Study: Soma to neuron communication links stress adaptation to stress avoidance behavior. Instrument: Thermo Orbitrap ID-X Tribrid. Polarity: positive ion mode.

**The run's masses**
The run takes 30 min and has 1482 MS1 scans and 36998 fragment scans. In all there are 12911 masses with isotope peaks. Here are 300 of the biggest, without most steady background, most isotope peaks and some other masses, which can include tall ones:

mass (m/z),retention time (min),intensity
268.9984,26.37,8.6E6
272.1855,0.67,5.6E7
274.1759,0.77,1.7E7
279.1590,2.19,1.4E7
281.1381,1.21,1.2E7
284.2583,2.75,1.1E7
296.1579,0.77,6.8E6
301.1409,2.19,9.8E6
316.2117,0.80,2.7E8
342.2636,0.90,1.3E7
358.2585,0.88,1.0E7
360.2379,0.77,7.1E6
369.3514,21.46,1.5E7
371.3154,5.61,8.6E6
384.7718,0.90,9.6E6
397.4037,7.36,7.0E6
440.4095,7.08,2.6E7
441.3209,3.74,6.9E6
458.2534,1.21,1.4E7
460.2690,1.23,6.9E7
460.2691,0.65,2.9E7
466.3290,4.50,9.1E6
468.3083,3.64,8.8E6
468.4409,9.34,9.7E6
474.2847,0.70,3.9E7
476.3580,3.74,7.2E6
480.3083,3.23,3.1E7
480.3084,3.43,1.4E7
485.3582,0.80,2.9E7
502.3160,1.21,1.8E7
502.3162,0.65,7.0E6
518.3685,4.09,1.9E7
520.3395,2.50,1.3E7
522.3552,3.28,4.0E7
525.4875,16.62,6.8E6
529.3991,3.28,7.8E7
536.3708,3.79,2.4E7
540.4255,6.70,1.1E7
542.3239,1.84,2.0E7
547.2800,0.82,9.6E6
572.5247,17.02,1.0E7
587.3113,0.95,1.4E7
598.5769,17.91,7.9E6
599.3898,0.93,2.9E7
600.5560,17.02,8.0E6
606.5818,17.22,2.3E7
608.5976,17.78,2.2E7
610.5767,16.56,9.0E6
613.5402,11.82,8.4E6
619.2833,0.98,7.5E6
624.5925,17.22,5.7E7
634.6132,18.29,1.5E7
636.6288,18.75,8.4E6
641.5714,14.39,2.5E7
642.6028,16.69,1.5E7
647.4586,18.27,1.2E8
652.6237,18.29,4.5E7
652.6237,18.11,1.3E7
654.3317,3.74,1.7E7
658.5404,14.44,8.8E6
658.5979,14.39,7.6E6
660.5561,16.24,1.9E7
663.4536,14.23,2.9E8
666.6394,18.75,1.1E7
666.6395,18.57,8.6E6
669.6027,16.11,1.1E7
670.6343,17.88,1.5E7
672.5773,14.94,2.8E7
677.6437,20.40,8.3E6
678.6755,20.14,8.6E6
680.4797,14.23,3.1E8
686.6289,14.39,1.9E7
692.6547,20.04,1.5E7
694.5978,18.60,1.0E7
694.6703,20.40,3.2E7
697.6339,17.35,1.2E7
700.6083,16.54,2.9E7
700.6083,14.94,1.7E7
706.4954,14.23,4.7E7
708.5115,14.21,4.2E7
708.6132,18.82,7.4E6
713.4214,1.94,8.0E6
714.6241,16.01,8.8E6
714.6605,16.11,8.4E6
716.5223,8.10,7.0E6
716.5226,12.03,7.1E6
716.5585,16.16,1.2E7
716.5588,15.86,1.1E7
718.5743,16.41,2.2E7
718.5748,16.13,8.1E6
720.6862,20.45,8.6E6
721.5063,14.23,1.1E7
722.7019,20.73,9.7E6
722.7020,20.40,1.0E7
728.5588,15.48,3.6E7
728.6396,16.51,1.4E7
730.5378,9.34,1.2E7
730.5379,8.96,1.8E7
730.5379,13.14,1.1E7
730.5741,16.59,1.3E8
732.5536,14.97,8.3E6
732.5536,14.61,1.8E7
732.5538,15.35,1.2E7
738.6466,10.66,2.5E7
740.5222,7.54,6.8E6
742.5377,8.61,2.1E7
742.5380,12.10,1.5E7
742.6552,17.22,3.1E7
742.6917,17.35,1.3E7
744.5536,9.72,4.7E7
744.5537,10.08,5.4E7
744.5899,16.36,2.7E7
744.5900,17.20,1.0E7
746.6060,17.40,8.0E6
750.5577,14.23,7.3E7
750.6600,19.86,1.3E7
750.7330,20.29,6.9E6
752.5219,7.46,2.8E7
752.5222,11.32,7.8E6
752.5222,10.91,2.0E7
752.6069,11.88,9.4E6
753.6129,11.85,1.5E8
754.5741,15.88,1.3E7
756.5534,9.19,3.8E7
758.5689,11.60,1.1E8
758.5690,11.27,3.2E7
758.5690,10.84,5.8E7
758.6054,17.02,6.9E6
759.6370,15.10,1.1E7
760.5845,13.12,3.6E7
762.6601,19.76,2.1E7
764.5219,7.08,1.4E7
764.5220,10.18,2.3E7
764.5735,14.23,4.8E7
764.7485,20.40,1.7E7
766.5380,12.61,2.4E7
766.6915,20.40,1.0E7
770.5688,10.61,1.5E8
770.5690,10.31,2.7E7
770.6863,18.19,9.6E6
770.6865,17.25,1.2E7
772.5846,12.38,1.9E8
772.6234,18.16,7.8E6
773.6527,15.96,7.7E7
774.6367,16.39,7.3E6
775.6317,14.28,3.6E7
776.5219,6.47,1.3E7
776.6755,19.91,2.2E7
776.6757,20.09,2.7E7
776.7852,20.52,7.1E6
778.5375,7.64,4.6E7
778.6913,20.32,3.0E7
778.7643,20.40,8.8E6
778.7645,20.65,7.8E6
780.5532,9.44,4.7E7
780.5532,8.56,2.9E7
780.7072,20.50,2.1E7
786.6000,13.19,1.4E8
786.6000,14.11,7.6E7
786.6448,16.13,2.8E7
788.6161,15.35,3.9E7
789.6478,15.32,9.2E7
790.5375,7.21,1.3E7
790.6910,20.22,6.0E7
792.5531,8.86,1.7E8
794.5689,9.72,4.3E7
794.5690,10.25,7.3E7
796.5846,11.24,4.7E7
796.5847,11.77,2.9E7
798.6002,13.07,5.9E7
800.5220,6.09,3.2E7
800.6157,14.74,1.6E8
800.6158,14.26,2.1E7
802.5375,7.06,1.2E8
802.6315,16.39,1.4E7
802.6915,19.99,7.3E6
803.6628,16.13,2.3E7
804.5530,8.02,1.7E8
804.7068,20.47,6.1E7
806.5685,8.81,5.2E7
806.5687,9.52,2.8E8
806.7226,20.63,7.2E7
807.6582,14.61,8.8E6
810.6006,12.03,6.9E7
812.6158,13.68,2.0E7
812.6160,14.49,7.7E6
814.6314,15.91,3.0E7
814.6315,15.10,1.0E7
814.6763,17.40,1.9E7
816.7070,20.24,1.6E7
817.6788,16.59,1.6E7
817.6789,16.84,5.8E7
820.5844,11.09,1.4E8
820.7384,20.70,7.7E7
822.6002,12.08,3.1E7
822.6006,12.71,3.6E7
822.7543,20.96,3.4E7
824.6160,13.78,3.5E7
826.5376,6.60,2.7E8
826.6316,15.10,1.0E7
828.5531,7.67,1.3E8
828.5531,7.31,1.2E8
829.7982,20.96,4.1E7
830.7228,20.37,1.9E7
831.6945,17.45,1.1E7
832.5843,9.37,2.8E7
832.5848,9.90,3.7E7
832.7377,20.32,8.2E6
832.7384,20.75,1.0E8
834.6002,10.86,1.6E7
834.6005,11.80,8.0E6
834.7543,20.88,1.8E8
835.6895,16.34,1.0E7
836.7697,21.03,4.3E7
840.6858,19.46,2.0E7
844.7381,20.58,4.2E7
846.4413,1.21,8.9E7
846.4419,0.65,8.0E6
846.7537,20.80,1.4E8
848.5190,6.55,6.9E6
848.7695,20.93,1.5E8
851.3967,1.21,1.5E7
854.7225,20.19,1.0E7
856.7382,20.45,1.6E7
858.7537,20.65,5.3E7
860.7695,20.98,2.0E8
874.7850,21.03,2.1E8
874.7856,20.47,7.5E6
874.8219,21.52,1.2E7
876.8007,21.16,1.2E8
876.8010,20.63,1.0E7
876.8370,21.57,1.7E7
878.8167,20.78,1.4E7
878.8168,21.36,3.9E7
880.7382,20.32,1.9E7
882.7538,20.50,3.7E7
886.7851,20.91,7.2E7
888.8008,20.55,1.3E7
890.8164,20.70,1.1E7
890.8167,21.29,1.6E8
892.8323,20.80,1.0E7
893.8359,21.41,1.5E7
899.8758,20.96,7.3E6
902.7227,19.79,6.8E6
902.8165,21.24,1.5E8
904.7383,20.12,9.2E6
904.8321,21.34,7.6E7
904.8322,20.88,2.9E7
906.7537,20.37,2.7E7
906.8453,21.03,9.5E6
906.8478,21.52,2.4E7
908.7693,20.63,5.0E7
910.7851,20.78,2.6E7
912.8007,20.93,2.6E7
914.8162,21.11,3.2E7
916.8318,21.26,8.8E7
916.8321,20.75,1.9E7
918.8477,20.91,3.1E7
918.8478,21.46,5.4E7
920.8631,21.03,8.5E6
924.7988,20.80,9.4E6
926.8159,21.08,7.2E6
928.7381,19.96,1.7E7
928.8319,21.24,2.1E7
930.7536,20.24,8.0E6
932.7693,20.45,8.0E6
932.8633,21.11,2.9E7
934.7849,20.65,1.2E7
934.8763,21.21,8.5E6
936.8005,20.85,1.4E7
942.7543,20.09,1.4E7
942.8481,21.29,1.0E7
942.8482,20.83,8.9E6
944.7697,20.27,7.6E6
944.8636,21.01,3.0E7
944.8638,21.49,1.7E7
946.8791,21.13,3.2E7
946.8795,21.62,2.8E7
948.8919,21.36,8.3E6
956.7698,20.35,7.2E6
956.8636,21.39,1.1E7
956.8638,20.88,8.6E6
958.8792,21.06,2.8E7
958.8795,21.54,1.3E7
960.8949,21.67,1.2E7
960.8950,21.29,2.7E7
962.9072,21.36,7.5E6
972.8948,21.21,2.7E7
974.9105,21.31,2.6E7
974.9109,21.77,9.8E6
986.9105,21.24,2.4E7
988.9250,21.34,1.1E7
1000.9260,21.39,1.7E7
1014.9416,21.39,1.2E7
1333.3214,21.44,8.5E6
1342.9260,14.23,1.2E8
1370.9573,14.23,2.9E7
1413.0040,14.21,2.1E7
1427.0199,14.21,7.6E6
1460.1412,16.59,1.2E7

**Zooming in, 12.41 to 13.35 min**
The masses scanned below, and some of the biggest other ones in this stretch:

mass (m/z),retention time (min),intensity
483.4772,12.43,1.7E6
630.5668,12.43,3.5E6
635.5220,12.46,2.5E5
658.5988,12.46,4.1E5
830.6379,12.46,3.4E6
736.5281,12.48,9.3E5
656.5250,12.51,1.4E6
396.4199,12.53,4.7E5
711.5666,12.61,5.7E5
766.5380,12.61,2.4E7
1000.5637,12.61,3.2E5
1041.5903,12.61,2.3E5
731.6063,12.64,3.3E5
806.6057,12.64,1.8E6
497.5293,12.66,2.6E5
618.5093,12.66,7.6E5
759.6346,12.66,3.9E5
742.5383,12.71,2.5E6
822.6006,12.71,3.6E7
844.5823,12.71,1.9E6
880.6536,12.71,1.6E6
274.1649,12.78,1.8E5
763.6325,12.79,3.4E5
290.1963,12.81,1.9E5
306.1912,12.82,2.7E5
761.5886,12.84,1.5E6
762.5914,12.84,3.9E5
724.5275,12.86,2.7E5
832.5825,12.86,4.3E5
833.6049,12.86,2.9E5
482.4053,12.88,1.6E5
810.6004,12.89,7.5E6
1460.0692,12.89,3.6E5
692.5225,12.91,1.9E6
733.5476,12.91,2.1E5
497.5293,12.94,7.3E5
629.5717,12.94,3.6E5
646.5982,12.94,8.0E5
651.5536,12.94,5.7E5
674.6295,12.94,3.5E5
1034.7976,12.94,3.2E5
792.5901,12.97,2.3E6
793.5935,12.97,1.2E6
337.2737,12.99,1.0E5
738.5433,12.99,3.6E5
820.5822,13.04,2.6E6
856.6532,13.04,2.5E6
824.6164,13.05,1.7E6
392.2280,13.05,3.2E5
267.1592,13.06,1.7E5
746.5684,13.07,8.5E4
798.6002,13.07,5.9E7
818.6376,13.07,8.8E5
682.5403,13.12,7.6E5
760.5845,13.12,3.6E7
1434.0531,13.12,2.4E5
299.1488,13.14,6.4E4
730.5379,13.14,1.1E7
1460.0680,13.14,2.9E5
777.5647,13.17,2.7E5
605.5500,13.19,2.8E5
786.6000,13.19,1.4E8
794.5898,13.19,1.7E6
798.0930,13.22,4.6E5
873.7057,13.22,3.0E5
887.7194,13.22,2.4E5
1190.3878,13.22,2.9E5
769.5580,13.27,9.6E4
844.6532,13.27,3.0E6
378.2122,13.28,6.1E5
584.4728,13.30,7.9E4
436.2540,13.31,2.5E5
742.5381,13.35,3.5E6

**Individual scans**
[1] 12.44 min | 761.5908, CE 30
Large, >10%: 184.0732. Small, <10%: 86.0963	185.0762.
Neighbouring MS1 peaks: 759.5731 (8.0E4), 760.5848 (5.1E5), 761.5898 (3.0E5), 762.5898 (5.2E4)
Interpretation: Probably PC 34:1, C42H82NO8P, as [M+H]+. The selected precursor is its M+1 isotope peak.

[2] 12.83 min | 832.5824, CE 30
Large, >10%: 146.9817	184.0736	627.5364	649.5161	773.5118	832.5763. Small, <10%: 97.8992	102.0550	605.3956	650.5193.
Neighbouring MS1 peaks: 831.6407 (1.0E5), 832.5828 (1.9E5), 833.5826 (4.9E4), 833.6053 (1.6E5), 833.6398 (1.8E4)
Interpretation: C46H84NNaO8P+; most likely C46H84NO8P as [M+Na]+. No structure assigned. Likely class: Glycerophospholipids.
Annotated peaks: m/z 102.0550 C4H8NO2+; m/z 146.9817 C2H5NaO4P+; m/z 605.3956 C35H58O6P+; m/z 627.5364 C44H69NO+•; m/z 832.5763 C46H84NNaO8P+ precursor

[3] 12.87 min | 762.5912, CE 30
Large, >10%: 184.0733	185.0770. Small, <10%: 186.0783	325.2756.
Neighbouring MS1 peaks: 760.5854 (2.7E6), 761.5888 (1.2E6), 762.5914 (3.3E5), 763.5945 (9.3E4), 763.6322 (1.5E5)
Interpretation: Probably PC 34:1, C42H82NO8P, as [M+H]+. The selected precursor is its M+2 isotope peak.

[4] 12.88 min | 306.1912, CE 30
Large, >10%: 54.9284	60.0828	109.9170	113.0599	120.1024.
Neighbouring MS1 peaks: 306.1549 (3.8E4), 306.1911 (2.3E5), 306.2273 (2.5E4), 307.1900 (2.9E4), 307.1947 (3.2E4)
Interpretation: Best ion formula, uncertain: C14H28NO6+. Another ion of the same compound would help confirm this. Much of the strong signal is not assigned to this ion.

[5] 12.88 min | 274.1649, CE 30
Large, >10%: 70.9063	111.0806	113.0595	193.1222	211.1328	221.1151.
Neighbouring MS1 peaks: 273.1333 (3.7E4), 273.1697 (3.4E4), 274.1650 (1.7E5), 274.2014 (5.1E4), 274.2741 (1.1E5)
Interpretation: Best ion formula, uncertain: C13H24NO5+. This scan alone may not settle the call.
Annotated peaks: m/z 111.0806 C7H11O+ (loss of C6H13NO4); m/z 113.0595 C6H9O2+ (loss of C7H15NO3); m/z 193.1222 C12H17O2+; m/z 211.1328 C12H19O3+ (loss of CH5NO2)

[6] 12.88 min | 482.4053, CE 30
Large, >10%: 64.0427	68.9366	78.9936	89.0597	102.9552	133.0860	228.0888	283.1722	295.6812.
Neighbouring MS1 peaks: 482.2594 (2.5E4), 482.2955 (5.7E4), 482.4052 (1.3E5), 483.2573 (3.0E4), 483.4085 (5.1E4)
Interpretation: Ion formula C25H56NO7+; adduct and structure open. This scan alone may not settle the call. Much of the strong signal is not assigned to this ion.

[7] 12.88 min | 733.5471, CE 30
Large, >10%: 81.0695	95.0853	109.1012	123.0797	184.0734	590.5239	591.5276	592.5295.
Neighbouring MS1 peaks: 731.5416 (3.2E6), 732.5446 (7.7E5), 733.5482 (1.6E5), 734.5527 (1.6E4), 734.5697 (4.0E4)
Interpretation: Best ion formula, uncertain: C39H78N2O8P+. Another ion of the same compound would help confirm this.
Annotated peaks: m/z 81.0695 C6H9+; m/z 95.0853 C7H11+; m/z 109.1012 C8H13+; m/z 123.0797 C8H11O+; m/z 184.0734 C5H15NO4P+; m/z 592.5295 C37H70NO4+ (loss of C2H8NO4P)

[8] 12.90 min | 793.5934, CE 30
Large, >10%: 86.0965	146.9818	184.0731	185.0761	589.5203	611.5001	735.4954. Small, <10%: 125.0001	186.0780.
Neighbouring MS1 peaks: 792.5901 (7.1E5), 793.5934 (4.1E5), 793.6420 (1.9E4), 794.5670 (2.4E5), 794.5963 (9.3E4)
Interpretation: Probably PC 38:4, C46H84NO8P, as [M+H-H2O]+. The selected precursor is its M+1 isotope peak.

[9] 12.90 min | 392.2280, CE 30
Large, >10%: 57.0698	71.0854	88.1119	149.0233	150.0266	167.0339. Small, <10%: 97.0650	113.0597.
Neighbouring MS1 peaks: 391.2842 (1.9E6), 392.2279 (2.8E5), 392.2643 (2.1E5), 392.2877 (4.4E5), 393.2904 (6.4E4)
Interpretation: Best ion formula, uncertain: C18H34NO8+. The call may need more than this one scan. The spectrum may be mixed.
Annotated peaks: m/z 57.0698 C4H9+; m/z 71.0854 C5H11+; m/z 97.0650 C6H9O+; m/z 113.0597 C6H9O2+; m/z 149.0233 C8H5O3+; m/z 167.0339 C8H7O4+

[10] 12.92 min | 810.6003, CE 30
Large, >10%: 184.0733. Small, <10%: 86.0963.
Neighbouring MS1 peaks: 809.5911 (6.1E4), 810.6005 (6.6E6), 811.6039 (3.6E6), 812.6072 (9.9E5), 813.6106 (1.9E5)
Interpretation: C46H85NO8P+; most likely C46H84NO8P as [M+H]+. No structure assigned. Likely class: Glycerophospholipids.
Annotated peaks: m/z 184.0733 C5H15NO4P+

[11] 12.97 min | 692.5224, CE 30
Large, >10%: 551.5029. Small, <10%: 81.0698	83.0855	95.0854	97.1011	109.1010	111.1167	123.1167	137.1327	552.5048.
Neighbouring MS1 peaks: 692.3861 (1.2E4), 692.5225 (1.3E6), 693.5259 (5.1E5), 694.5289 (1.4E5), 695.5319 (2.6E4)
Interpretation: Lipid: PE 32:0 (C37H74NO8P, [M+H]+).
Annotated peaks: m/z 81.0698 C6H9+; m/z 83.0855 C6H11+; m/z 95.0854 C7H11+; m/z 97.1011 C7H13+; m/z 109.1010 C8H13+; m/z 111.1167 C8H15+; m/z 123.1167 C9H15+; m/z 551.5029 C35H67O4+ (loss of C2H8NO4P)

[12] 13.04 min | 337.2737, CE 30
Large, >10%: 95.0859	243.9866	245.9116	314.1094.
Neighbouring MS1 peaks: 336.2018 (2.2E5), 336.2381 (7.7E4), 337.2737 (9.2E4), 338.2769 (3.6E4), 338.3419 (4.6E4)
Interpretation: Best ion formula, uncertain: C21H37O3+. Possibly formed in the source. Much of the strong signal is not assigned to this ion.

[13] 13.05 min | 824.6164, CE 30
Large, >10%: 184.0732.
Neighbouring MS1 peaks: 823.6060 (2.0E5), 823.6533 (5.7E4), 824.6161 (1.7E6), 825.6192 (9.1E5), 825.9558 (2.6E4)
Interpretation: C47H87NO8P+; most likely C47H86NO8P as [M+H]+. No structure assigned. Likely class: Glycerophospholipids.
Annotated peaks: m/z 184.0732 C5H15NO4P+

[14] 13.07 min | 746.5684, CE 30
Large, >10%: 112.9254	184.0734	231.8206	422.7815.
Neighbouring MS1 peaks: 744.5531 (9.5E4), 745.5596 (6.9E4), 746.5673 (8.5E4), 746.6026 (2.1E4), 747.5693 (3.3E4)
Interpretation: C41H81NO8P+; most likely C41H80NO8P as [M+H]+. No structure assigned. Likely class: Glycerophospholipids.
Annotated peaks: m/z 184.0734 C5H15NO4P+

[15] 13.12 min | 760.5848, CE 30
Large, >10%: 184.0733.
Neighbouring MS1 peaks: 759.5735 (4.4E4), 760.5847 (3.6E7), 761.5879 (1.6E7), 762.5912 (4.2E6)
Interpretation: C42H83NO8P+; most likely C42H82NO8P as [M+H]+. No structure assigned. Likely class: Glycerophospholipids.
Annotated peaks: m/z 184.0733 C5H15NO4P+

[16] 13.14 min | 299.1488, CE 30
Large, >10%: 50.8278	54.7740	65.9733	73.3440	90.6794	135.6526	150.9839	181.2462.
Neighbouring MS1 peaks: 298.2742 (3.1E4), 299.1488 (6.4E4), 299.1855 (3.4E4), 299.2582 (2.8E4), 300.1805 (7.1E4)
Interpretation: Best ion formula, uncertain: C15H23O6+. Another ion of the same compound would help confirm this. Much of the strong signal is not assigned to this ion. The spectrum may be mixed.

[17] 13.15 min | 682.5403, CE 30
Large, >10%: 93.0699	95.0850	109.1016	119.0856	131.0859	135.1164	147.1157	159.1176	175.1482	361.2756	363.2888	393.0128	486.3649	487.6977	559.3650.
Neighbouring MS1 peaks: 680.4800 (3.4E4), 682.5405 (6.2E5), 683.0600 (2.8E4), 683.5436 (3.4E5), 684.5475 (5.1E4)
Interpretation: Best ion formula, uncertain: C43H72NO5+.
Annotated peaks: m/z 93.0699 C7H9+; m/z 95.0850 C7H11+; m/z 109.1016 C8H13+; m/z 119.0856 C9H11+; m/z 131.0859 C10H11+; m/z 135.1164 C10H15+; m/z 147.1157 C11H15+; m/z 175.1482 C13H19+; m/z 361.2756 C26H35N+•; m/z 363.2888 C23H39O3+

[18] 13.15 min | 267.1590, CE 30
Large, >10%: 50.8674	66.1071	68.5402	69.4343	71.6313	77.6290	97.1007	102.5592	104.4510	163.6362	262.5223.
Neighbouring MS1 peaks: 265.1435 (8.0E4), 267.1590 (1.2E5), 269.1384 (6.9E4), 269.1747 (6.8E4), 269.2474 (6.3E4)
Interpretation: Best ion formula, uncertain: C15H23O4+. This scan alone may not settle the call. Much of the strong signal is not assigned to this ion.

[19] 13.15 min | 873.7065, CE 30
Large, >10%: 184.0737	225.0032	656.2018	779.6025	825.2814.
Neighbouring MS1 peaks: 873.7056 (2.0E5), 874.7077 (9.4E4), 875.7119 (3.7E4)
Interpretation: Best ion formula, uncertain: C49H98N2O8P+. This scan alone may not settle the call.

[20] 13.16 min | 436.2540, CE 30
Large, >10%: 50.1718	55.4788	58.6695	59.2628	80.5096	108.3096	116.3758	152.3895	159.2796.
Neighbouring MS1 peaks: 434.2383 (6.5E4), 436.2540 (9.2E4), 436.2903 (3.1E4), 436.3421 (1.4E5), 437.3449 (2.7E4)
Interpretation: Best ion formula, uncertain: C20H38NO9+. Another ion of the same compound would help confirm this. Much of the strong signal is not assigned to this ion. The spectrum may be mixed.

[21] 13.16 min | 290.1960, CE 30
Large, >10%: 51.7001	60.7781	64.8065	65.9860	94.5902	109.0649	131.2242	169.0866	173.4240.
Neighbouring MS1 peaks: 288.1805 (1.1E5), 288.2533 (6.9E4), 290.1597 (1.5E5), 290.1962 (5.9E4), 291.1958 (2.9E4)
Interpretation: Best ion formula, uncertain: C14H28NO5+. This scan alone may not settle the call. Much of the strong signal is not assigned to this ion. The spectrum may be mixed.

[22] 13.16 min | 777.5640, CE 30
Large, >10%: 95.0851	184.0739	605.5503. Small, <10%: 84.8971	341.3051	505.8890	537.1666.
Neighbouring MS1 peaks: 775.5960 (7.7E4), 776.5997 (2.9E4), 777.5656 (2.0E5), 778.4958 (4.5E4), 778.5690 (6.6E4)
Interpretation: Best ion formula, uncertain: C42H82O10P+. Likely class: Glycerophospholipids.
Annotated peaks: m/z 95.0851 C7H11+; m/z 341.3051 C21H41O3+; m/z 605.5503 C39H73O4+ (loss of C3H9O6P)

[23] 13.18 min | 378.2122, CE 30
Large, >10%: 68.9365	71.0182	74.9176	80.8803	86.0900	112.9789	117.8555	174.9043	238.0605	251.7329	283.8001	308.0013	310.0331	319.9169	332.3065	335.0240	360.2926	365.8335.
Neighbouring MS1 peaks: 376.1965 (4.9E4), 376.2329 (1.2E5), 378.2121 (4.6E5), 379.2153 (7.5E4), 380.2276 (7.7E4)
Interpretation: Ion formula C17H32NO8+; adduct and structure open. This scan alone may not settle the call. Much of the strong signal is not assigned to this ion.

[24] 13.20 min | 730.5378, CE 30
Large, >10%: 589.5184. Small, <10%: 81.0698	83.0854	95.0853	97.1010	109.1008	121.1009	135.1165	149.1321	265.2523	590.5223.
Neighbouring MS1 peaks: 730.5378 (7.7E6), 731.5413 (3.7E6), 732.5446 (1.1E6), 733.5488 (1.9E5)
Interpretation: [M+H]+ of PE 35:2, C40H76NO8P (rule-based lipid annotation).
Annotated peaks: m/z 81.0698 C6H9+; m/z 83.0854 C6H11+; m/z 95.0853 C7H11+; m/z 97.1010 C7H13+; m/z 109.1008 C8H13+; m/z 121.1009 C9H13+; m/z 135.1165 C10H15+; m/z 265.2523 C18H33O+; m/z 589.5184 C38H69O4+ (loss of C2H8NO4P)

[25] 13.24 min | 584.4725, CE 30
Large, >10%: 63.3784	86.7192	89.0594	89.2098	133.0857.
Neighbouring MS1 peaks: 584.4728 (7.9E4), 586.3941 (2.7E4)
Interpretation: [M+NH4]+ of C30H62O9; a weak lead is CCCCCCCCCCCCCCOCCOCCOCCOCCOCCOCCOCCOCCO or something close to it. This scan alone may not settle the call.
Annotated peaks: m/z 89.0594 C4H9O2+; m/z 133.0857 C6H13O3+

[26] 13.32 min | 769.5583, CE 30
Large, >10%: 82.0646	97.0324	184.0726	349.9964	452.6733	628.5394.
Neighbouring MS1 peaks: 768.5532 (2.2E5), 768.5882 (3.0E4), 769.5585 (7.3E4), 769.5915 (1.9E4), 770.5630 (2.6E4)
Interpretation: Ion formula C43H79NO8P+; adduct and structure open. Likely class: Glycerophospholipids. The selected precursor is its M+1 isotope peak.

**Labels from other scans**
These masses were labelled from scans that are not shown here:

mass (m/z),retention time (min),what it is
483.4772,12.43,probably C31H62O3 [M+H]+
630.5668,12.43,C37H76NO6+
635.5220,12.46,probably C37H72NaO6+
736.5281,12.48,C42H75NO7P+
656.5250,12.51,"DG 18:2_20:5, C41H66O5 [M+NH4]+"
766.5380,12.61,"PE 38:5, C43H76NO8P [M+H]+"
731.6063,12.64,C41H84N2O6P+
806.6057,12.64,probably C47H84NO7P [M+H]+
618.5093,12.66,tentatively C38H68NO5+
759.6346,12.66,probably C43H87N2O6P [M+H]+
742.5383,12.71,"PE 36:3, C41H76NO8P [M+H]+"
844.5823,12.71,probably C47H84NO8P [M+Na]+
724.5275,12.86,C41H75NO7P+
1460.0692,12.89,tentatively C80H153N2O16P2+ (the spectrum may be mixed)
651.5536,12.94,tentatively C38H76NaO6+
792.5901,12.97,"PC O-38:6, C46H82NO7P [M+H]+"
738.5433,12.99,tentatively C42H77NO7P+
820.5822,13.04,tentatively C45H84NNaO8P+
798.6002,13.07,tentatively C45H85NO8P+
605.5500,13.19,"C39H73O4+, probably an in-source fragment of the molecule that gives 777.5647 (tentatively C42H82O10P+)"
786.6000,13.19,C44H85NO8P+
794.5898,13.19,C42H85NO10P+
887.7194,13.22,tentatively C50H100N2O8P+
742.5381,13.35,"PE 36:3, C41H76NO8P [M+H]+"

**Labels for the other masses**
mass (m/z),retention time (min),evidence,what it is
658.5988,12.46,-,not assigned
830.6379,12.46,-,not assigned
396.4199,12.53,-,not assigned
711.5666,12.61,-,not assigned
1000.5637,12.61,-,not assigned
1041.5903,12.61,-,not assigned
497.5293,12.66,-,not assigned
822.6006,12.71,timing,probably [M+H]+ of the molecule that gives 844.5823 (C47H84NO8P)
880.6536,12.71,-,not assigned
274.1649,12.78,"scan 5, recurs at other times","tentatively C13H24NO5+ (perhaps background, or a peak's tail)"
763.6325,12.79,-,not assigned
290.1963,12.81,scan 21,tentatively C14H28NO5+ (the spectrum may be mixed)
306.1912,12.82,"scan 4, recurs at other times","tentatively C14H28NO6+ (the spectrum may be mixed) (perhaps background, or a peak's tail)"
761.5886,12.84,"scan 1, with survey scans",probably an isotope peak of 760.5852
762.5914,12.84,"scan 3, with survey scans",probably an isotope peak of 760.5852
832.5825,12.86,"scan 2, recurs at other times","probably C46H84NO8P [M+Na]+ (perhaps background, or a peak's tail)"
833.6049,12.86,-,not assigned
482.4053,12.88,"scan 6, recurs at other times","probably C25H56NO7+ (the spectrum may be mixed) (perhaps background, or a peak's tail)"
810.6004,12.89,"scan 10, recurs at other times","probably C46H84NO8P [M+H]+ (perhaps background, or a peak's tail)"
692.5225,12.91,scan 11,"PE 32:0, C37H74NO8P [M+H]+"
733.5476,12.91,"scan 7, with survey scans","probably an isotope peak of 730.5380, and not the ion that its scan alone suggests"
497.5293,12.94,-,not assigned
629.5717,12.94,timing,probably [M+H]+ of the molecule that gives 651.5536 (tentatively C38H76O6)
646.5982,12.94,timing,probably [M+NH4]+ of the molecule that gives 651.5536 (tentatively C38H76O6)
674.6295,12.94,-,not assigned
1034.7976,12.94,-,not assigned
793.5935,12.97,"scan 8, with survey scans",probably an isotope peak of 792.5901
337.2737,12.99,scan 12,tentatively C21H37O3+ (the spectrum may be mixed)
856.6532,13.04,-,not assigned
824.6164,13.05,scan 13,probably C47H86NO8P [M+H]+
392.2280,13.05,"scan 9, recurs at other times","tentatively C18H34NO8+ (the spectrum may be mixed) (perhaps background, or a peak's tail)"
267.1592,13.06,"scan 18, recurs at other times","tentatively C15H23O4+ (the spectrum may be mixed) (perhaps background, or a peak's tail)"
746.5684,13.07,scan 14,probably C41H80NO8P [M+H]+
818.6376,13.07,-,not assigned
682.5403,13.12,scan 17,tentatively C43H72NO5+
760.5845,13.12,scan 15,probably C42H82NO8P [M+H]+
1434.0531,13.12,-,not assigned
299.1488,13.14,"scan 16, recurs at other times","tentatively C15H23O6+ (the spectrum may be mixed) (perhaps background, or a peak's tail)"
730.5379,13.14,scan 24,"PE 35:2, C40H76NO8P [M+H]+"
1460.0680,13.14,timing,probably [2M+H]+ of the molecule that gives 730.5379 (PE 35:2)
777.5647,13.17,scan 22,tentatively C42H82O10P+
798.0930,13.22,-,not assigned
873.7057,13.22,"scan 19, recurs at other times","tentatively C49H98N2O8P+ (perhaps background, or a peak's tail)"
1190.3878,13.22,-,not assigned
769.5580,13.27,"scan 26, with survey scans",probably an isotope peak of 768.5530
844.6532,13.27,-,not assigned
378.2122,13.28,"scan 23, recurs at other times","probably C17H32NO8+ (the spectrum may be mixed) (perhaps background, or a peak's tail)"
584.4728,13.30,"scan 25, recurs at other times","tentatively CCCCCCCCCCCCCCOCCOCCOCCOCCOCCOCCOCCOCCO or an isomer, C30H62O9 [M+NH4]+, usually a lab contaminant (perhaps background, or a peak's tail)"
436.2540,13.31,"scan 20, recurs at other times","tentatively C20H38NO9+ (the spectrum may be mixed) (perhaps background, or a peak's tail)"

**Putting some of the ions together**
- At 12.71 min, 2 masses probably come from one molecule, C47H84NO8P: 844.5823 [M+Na]+ and 822.6006 [M+H]+.
- At 12.94 min, 3 masses probably come from one molecule, C38H76O6: 651.5536 [M+Na]+, 629.5717 [M+H]+ and 646.5982 [M+NH4]+.
- At 13.14 min, 2 masses probably come from one molecule, PE 35:2 (C40H76NO8P): 730.5379 [M+H]+ and 1460.0680 [2M+H]+.